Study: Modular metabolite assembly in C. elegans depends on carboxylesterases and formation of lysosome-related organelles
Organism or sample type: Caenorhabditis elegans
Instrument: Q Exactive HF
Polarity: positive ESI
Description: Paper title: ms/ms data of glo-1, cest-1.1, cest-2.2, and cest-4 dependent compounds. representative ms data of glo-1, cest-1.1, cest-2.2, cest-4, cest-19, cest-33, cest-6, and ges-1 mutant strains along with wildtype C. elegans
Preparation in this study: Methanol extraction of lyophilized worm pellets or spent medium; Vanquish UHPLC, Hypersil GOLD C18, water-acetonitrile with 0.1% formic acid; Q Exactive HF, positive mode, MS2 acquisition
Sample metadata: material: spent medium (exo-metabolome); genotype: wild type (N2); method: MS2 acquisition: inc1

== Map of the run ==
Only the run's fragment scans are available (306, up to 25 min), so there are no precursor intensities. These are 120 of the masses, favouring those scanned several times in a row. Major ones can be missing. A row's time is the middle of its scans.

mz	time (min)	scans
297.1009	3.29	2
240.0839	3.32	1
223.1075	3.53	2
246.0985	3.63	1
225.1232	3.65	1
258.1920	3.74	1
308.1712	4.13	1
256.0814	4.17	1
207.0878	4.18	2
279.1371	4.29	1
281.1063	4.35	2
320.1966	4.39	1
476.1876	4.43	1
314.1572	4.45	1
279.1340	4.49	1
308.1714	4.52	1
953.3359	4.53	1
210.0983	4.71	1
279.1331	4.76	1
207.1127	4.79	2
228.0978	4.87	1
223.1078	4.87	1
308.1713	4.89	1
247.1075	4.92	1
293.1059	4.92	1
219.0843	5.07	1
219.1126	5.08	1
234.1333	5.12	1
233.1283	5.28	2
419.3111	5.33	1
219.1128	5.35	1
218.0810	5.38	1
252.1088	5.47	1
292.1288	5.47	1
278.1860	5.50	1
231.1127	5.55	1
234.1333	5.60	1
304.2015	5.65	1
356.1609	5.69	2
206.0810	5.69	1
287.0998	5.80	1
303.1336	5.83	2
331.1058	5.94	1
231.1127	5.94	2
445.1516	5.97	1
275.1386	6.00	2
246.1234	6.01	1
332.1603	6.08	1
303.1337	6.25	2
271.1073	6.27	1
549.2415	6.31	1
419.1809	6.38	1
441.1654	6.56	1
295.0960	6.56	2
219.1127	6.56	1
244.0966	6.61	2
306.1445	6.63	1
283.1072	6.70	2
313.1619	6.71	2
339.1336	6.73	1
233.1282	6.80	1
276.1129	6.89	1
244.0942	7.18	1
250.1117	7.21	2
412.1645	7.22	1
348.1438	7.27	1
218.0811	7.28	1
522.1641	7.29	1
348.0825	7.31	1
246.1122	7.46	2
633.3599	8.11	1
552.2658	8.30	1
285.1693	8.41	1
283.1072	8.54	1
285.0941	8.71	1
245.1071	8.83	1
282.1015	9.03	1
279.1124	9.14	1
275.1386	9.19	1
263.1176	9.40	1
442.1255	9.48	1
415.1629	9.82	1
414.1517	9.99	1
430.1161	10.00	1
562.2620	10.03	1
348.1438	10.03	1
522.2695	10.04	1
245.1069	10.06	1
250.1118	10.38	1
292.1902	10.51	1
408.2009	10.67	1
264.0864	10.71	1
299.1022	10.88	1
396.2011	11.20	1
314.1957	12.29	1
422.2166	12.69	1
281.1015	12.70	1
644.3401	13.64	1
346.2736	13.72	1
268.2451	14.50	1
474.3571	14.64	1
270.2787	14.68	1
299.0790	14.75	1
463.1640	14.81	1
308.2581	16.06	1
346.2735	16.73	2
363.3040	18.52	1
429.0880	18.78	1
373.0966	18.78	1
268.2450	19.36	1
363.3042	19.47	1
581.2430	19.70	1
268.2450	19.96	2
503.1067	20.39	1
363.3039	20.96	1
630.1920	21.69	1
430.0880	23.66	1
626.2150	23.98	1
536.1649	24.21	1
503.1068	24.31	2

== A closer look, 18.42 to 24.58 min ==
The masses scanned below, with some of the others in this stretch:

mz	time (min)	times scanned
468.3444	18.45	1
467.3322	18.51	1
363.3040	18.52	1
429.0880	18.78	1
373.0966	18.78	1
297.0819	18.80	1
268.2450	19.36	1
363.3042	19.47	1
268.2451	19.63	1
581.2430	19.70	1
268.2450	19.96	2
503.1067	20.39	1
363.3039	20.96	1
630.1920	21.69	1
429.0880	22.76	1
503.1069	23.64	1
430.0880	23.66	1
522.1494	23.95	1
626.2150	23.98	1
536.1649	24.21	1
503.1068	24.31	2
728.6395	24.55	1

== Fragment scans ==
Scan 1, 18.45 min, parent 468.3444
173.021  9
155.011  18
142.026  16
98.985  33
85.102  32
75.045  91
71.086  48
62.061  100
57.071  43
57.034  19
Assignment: Tentatively the lipid LPE O-18:0 (C23H50NO6P, [M+H]+). Confidence 0.69.
Fragment ions:
57.034 = C3H5O+
57.071 = C4H9+
62.061 = C2H8NO+
71.086 = C5H11+
75.045 = C3H7O2+
85.102 = C6H13+
98.985 = H4O4P+
142.026 = C2H9NO4P+
155.011 = C3H8O5P+
173.021 = C3H10O6P+

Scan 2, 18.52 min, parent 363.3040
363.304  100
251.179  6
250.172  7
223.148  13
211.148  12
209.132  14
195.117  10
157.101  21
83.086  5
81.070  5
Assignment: The ion is C27H39+. Confidence 0.91.
Fragment ions:
81.070 = C6H9+
83.086 = C6H11+
157.101 = C12H13+
195.117 = C15H15+
211.148 = C16H19+
223.148 = C17H19+
250.172 = C19H22+•
251.179 = C19H23+
363.304 = C27H39+ (precursor)

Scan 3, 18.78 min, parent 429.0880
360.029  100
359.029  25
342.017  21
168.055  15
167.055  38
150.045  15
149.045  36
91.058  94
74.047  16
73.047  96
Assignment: Fragments with one fitting formula: 168.055 C10H6N3+, 149.045 C5H9O5+.

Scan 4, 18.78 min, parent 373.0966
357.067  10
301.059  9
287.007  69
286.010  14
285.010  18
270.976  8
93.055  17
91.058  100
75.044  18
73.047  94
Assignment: Reads as siloxane background ion. Confidence 0.95.

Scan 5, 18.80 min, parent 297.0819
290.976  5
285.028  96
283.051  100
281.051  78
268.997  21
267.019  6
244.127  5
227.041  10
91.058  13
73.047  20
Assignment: Reads as iron adduct ion (FeC10H25O4S+). Confidence 0.84.

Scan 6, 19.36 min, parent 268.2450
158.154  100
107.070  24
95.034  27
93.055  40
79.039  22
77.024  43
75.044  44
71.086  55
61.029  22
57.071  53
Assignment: Fragments with one fitting formula: 61.029 C2H5O2+.

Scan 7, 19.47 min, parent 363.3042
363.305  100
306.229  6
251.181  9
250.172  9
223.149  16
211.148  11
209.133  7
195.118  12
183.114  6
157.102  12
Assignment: The ion is C27H39+. Confidence 0.98.
Fragment ions:
157.102 = C12H13+
195.118 = C15H15+
209.133 = C16H17+
223.149 = C17H19+
250.172 = C19H22+•
363.305 = C27H39+ (precursor)

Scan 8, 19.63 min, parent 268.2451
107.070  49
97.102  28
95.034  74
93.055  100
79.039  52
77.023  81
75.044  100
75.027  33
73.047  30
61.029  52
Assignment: Fragments with one fitting formula: 61.029 C2H5O2+.

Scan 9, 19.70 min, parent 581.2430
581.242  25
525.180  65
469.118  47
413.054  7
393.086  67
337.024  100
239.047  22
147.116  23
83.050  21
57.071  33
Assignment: Fragments with one fitting formula: 83.050 C5H7O+.

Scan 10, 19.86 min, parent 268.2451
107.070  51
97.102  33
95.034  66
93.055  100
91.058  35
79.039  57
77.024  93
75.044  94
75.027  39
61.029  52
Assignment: Fragments with one fitting formula: 61.029 C2H5O2+.

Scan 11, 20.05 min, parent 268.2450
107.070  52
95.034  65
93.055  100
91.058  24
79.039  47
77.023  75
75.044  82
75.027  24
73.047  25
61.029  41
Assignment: Fragments with one fitting formula: 61.029 C2H5O2+.

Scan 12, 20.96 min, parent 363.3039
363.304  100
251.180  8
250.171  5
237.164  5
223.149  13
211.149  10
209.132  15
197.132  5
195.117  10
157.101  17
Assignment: The ion is C27H39+. Confidence 0.91.
Fragment ions:
157.101 = C12H13+
195.117 = C15H15+
197.132 = C15H17+
209.132 = C16H17+
211.149 = C16H19+
223.149 = C17H19+
237.164 = C18H21+
250.171 = C19H22+•
251.180 = C19H23+
363.304 = C27H39+ (precursor)

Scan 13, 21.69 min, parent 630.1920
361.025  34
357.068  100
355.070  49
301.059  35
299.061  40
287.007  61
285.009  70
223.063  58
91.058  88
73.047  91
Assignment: No annotation.

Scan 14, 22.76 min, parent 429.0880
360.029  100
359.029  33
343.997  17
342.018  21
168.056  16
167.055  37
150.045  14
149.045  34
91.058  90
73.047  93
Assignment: Fragments with one fitting formula: 168.056 C10H6N3+, 149.045 C5H9O5+.

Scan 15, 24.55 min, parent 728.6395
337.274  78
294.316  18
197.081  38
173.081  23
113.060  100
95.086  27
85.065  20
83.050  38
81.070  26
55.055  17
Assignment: Tentative composition C43H86NO7+. Confidence 0.65.
Fragment ions:
55.055 = C4H7+
81.070 = C6H9+
83.050 = C5H7O+
85.065 = C5H9O+
95.086 = C7H11+
113.060 = C6H9O2+
173.081 = C8H13O4+
197.081 = C10H13O4+
294.316 = C20H40N+
337.274 = C21H37O3+

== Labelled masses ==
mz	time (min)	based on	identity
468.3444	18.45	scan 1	tentatively LPE O-18:0, C23H50NO6P [M+H]+
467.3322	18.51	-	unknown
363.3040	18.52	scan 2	C27H39+
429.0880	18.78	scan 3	unknown
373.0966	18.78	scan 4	probably a siloxane background ion
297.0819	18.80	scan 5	probably an iron adduct ion
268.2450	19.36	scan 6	unknown
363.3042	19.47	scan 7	C27H39+
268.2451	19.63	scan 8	unknown
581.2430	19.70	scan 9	unknown
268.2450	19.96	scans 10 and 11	unknown
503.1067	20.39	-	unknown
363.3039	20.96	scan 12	C27H39+
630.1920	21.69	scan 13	unknown
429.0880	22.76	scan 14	unknown
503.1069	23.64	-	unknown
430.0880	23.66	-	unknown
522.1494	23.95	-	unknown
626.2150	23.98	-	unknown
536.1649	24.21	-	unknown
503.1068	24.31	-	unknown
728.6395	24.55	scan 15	tentatively C43H86NO7+